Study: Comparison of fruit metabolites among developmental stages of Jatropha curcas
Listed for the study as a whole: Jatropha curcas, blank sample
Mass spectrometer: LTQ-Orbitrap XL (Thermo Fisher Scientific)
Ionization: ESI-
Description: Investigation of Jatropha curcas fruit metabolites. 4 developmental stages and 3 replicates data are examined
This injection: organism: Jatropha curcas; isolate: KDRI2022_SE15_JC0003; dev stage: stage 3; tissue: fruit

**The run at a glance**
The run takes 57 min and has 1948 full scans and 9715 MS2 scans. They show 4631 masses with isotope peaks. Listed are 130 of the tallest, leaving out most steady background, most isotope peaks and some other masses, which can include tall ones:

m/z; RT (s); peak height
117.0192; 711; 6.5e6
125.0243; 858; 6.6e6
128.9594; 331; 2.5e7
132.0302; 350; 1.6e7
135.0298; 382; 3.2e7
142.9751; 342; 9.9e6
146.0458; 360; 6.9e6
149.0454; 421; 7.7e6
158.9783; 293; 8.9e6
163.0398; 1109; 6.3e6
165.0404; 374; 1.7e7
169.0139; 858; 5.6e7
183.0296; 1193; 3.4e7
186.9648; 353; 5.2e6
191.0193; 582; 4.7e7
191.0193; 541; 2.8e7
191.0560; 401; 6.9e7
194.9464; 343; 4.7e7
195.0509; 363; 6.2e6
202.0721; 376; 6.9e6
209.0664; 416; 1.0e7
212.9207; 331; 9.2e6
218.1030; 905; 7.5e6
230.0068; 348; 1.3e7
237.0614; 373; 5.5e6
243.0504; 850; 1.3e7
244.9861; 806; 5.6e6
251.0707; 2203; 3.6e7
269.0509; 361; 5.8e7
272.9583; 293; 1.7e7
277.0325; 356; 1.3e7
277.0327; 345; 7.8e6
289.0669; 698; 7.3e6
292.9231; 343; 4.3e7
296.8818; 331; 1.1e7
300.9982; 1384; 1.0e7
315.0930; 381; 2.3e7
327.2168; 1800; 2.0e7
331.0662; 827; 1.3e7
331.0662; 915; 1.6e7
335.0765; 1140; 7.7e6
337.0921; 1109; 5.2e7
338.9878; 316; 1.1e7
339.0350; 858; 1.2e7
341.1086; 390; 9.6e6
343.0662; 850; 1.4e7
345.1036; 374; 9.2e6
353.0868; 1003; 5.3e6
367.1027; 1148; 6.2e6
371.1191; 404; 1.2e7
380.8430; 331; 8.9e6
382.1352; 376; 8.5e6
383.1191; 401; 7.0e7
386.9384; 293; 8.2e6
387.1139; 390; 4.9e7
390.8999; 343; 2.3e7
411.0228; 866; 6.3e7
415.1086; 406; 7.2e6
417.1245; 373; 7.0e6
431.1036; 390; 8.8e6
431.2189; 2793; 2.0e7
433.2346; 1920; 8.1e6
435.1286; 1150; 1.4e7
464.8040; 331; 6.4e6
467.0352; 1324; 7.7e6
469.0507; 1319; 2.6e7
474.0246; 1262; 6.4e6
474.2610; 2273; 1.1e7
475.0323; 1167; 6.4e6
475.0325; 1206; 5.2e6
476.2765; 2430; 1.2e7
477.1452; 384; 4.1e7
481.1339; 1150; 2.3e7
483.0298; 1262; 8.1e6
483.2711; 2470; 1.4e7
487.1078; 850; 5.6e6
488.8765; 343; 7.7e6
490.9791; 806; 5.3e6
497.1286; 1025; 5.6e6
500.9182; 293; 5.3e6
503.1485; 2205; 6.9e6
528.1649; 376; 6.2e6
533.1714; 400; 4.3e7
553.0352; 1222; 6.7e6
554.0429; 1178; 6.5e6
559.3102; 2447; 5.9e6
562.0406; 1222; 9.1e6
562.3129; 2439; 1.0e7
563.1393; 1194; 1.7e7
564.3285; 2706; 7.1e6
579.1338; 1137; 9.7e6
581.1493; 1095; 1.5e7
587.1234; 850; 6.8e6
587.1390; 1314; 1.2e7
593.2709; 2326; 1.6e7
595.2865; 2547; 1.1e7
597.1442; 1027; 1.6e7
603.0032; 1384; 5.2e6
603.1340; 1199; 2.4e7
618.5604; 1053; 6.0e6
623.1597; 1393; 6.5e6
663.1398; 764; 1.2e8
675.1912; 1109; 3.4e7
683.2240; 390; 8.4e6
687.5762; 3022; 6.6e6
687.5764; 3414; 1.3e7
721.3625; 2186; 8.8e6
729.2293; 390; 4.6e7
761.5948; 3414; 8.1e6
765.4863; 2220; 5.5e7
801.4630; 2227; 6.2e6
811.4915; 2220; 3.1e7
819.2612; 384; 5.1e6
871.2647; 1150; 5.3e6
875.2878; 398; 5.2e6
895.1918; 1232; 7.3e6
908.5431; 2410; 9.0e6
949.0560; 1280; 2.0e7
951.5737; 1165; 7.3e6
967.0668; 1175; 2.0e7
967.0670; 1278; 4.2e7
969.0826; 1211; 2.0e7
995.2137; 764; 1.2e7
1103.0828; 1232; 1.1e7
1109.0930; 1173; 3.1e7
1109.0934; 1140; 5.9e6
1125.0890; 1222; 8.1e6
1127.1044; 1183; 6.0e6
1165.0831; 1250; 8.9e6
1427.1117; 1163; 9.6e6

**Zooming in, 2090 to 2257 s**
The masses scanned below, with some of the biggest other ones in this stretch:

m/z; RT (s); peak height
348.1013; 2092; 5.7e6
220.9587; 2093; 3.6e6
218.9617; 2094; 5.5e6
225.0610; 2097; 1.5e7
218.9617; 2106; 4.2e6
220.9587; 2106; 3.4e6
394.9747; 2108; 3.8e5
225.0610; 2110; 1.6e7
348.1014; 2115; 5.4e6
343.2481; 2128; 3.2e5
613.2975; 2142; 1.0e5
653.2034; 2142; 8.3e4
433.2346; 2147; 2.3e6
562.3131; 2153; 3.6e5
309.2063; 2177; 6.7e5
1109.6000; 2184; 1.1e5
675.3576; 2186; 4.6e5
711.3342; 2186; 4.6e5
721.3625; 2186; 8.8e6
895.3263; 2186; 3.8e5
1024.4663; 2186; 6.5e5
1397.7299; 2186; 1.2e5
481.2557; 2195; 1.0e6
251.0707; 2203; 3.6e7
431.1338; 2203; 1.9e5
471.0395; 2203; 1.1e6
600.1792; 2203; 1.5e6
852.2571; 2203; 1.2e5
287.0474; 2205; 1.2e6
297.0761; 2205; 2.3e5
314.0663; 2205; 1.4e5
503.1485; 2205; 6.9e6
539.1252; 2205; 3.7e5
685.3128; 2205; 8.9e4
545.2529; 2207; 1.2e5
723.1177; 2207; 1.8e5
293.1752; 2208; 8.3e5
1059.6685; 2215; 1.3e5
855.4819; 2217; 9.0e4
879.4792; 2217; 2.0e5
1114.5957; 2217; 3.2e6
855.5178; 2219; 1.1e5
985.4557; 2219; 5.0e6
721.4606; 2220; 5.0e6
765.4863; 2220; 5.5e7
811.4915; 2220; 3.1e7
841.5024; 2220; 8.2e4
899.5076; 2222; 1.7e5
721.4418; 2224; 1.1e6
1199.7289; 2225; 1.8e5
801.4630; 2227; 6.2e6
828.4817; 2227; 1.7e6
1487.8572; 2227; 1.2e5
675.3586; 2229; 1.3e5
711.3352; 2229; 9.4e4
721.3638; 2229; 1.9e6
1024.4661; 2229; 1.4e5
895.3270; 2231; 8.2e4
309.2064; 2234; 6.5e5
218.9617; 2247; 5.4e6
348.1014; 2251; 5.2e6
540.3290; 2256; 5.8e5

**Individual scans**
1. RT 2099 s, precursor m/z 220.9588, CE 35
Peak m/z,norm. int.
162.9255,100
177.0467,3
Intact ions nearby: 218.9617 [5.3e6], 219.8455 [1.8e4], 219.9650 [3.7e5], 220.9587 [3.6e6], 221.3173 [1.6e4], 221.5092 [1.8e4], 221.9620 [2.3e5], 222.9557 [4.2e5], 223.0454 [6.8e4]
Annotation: The ion is C8H5Cl2O3-. The selected precursor is its M+2 isotope peak.

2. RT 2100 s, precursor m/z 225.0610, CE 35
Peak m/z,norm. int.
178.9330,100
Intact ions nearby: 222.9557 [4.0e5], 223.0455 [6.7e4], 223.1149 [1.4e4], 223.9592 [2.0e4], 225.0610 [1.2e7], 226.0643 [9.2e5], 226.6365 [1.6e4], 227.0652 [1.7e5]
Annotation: Ion formula probably C7H13O8-. A better scan would help confirm this. Much of the strong signal is not assigned to this ion.

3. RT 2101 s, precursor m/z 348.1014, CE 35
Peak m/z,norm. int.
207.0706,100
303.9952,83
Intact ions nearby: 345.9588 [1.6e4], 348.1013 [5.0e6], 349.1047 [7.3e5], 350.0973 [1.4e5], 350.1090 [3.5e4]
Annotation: Ion formula probably C16H18N3O4S-. A better scan would help confirm this.

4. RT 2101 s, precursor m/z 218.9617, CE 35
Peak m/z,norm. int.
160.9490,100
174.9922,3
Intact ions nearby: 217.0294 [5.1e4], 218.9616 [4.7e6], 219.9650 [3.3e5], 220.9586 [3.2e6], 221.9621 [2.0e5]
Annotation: Ion formula probably C8H5Cl2O3-. A better scan would help confirm this. Much of the strong signal is not assigned to this ion.

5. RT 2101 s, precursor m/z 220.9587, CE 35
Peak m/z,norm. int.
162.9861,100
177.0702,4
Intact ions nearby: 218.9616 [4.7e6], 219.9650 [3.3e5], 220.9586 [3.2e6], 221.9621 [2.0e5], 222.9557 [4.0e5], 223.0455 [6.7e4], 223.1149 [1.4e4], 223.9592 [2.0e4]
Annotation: The ion is C8H5Cl2O3-. The selected precursor is its M+2 isotope peak.

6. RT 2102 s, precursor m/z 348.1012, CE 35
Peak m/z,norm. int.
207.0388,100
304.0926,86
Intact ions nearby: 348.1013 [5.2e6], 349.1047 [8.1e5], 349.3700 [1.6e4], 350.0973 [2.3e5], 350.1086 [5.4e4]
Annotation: Ion formula probably C16H18N3O4S-. A better scan would help confirm this. Much of the strong signal is not assigned to this ion.

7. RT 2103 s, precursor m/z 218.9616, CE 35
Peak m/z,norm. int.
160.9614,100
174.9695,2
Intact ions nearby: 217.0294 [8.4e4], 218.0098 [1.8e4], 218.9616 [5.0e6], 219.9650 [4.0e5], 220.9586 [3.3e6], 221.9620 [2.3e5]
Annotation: The ion is C8H5Cl2O3-. Much of the strong signal is not assigned to this ion.

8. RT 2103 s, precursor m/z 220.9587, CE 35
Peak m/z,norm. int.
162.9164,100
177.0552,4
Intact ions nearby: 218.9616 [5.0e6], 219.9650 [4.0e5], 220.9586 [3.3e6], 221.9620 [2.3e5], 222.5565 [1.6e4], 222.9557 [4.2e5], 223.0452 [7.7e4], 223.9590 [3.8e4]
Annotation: The ion is C8H5Cl2O3-. The selected precursor is its M+2 isotope peak.

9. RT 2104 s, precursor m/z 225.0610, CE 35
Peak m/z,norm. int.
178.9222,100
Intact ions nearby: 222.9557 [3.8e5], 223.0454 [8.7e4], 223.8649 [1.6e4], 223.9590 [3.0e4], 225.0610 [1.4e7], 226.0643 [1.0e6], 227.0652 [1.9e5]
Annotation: Ion formula probably C7H13O8-. A better scan would help confirm this. Much of the strong signal is not assigned to this ion.

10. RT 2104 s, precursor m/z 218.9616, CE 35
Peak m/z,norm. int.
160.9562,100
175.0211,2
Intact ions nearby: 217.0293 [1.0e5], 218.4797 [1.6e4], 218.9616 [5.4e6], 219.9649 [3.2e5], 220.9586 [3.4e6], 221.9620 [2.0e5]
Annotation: [M-H]- of C8H6Cl2O3; a weak lead is 2,4-Dichlorophenoxyacetic acid, O=C(O)COc1ccc(Cl)cc1Cl or something close to it. Class: Benzene and substituted derivatives.
Chance of each structure for C8H6Cl2O3 [M-H]-: 0.35 2,4-Dichlorophenoxyacetic acid, O=C(O)COc1ccc(Cl)cc1Cl | 0.65 not listed

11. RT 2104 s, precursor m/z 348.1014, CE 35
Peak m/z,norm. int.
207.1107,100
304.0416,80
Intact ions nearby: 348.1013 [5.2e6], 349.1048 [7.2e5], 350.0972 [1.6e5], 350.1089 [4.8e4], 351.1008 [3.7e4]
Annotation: Ion formula probably C16H18N3O4S-. A better scan would help confirm this.

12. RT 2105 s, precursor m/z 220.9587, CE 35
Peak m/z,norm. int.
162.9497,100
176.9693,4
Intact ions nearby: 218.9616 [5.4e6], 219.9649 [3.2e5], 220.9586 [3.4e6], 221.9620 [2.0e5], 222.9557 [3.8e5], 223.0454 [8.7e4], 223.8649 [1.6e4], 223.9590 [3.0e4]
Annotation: The ion is C8H5Cl2O3-. The selected precursor is its M+2 isotope peak.

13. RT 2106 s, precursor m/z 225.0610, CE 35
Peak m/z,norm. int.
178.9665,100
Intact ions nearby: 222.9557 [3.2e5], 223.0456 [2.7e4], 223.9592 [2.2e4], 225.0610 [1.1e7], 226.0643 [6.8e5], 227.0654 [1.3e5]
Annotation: Ion formula probably C7H13O8-. A better scan would help confirm this. Much of the strong signal is not assigned to this ion.

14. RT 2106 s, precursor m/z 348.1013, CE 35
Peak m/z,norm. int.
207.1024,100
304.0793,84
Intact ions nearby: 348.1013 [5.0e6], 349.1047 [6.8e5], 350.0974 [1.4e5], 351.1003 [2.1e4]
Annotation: [M-H]- of C16H19N3O4S; a weak lead is Ampicillin, CC1(C)SC2C(NC(=O)C(N)c3ccccc3)C(=O)N2C1C(=O)O or something close to it. A better scan would help confirm this.

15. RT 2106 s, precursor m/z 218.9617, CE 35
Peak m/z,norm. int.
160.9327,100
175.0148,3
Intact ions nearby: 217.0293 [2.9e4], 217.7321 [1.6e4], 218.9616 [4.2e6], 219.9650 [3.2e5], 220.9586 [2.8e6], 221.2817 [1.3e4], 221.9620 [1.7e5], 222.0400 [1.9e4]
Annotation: Ion formula probably C8H5Cl2O3-. Much of the strong signal is not assigned to this ion.

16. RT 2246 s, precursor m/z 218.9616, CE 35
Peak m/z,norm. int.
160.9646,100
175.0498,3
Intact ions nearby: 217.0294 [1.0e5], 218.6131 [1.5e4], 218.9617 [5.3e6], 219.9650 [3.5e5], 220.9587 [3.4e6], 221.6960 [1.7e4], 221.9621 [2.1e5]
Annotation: Ion formula probably C8H5Cl2O3-. Much of the strong signal is not assigned to this ion.

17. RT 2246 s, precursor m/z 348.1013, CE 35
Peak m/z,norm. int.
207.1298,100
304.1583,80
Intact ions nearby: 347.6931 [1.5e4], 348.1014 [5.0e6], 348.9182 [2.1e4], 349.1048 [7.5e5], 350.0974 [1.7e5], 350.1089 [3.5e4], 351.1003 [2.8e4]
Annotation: Ion formula probably C16H18N3O4S-. A better scan would help confirm this. Much of the strong signal is not assigned to this ion.

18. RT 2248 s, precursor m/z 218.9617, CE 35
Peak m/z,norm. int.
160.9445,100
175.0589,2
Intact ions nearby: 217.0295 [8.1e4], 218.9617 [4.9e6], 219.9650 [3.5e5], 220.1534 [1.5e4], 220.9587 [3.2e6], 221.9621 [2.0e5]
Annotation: Ion formula probably C8H5Cl2O3-. A better scan would help confirm this. Much of the strong signal is not assigned to this ion.

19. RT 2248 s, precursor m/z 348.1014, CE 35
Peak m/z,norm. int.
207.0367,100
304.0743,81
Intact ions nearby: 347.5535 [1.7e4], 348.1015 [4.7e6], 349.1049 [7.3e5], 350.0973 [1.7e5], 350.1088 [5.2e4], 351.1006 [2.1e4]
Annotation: [M-H]- of C16H19N3O4S; a weak lead is Ampicillin, CC1(C)SC2C(NC(=O)C(N)c3ccccc3)C(=O)N2C1C(=O)O or something close to it. A better scan would help confirm this.

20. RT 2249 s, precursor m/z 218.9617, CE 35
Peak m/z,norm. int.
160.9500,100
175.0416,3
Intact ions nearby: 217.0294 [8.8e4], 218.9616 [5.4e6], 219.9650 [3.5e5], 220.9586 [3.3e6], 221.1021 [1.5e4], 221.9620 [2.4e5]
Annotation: [M-H]- of C8H6Cl2O3; best candidate, uncertain: 2,4-Dichlorophenoxyacetic acid, O=C(O)COc1ccc(Cl)cc1Cl. Much of the strong signal is not assigned to this ion.

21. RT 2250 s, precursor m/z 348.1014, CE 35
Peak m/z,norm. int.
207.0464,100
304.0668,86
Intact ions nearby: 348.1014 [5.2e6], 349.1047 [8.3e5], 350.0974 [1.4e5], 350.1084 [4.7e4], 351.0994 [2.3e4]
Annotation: [M-H]- of C16H19N3O4S; a weak lead is Ampicillin, CC1(C)SC2C(NC(=O)C(N)c3ccccc3)C(=O)N2C1C(=O)O or something close to it. A better scan would help confirm this.

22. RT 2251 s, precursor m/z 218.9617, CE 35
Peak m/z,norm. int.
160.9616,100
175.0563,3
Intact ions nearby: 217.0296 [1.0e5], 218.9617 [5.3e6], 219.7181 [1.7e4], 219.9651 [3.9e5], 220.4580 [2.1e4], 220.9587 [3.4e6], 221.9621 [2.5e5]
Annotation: The ion is C8H5Cl2O3-. Much of the strong signal is not assigned to this ion.

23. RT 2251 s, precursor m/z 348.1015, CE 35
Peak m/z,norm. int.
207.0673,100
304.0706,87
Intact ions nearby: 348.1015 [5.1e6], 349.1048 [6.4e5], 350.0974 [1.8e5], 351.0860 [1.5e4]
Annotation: [M-H]- of C16H19N3O4S; a weak lead is Ampicillin, CC1(C)SC2C(NC(=O)C(N)c3ccccc3)C(=O)N2C1C(=O)O or something close to it. A better scan would help confirm this.

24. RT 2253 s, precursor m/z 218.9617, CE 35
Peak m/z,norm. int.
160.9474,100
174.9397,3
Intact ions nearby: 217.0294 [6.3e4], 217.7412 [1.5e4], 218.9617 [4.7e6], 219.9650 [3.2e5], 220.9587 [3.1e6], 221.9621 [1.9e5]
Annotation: The ion is C8H5Cl2O3-. A better scan would help confirm this. Much of the strong signal is not assigned to this ion.

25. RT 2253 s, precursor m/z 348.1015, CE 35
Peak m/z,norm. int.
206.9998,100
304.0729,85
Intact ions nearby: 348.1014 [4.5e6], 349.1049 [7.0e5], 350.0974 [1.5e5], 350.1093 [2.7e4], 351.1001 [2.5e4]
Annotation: [M-H]- of C16H19N3O4S; a weak lead is Ampicillin, CC1(C)SC2C(NC(=O)C(N)c3ccccc3)C(=O)N2C1C(=O)O or something close to it. A better scan would help confirm this.

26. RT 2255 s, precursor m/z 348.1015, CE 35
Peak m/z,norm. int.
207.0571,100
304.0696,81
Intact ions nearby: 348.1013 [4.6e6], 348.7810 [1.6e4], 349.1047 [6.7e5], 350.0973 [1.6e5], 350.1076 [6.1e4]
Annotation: [M-H]- of C16H19N3O4S; a weak lead is Ampicillin, CC1(C)SC2C(NC(=O)C(N)c3ccccc3)C(=O)N2C1C(=O)O or something close to it. A better scan would help confirm this.

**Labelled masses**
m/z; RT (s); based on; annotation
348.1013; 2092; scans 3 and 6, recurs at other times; tentatively C16H18N3O4S- (perhaps background, or a peak's tail)
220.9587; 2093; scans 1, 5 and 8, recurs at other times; perhaps an isotope peak of C8H5Cl2O3- (perhaps background, or a peak's tail)
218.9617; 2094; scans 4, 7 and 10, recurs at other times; tentatively 2,4-Dichlorophenoxyacetic acid or an isomer, C8H6Cl2O3 [M-H]- (perhaps background, or a peak's tail)
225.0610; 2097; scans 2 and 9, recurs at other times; tentatively C7H13O8- (the spectrum may be mixed) (perhaps background, or a peak's tail)
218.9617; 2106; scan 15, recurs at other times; tentatively C8H5Cl2O3- (the spectrum may be mixed) (perhaps background, or a peak's tail)
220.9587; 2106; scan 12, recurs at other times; perhaps an isotope peak of C8H5Cl2O3- (perhaps background, or a peak's tail)
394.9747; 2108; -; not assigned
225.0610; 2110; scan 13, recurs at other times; tentatively C7H13O8- (the spectrum may be mixed) (perhaps background, or a peak's tail)
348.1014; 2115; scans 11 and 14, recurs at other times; tentatively Ampicillin or an isomer, C16H19N3O4S [M-H]- (perhaps background, or a peak's tail)
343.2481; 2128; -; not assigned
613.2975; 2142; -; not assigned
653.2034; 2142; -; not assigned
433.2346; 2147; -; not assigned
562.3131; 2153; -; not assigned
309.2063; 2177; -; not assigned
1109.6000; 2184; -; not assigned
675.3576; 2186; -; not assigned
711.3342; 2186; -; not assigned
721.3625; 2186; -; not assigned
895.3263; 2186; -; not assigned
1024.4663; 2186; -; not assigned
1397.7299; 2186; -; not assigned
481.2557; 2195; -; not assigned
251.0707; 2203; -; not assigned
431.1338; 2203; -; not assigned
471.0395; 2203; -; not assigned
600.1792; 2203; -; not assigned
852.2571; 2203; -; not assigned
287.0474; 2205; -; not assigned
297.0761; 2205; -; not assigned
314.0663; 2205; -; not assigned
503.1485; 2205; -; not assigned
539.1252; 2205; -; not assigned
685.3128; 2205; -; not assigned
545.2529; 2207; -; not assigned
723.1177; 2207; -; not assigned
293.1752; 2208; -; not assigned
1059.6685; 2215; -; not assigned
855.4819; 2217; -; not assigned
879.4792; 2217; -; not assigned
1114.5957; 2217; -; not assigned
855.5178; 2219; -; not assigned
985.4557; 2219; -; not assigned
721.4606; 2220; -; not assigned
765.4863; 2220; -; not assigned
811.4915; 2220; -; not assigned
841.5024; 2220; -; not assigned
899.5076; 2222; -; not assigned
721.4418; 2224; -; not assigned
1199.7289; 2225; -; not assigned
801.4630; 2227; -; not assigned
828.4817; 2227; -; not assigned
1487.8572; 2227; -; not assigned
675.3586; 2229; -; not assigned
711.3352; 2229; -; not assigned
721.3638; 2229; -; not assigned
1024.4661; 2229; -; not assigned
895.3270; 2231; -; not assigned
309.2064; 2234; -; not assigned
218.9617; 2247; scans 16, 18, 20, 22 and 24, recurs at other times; tentatively 2,4-Dichlorophenoxyacetic acid, C8H6Cl2O3 [M-H]- (the spectrum may be mixed) (perhaps background, or a peak's tail)
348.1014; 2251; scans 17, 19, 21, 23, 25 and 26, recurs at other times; tentatively Ampicillin or an isomer, C16H19N3O4S [M-H]- (perhaps background, or a peak's tail)
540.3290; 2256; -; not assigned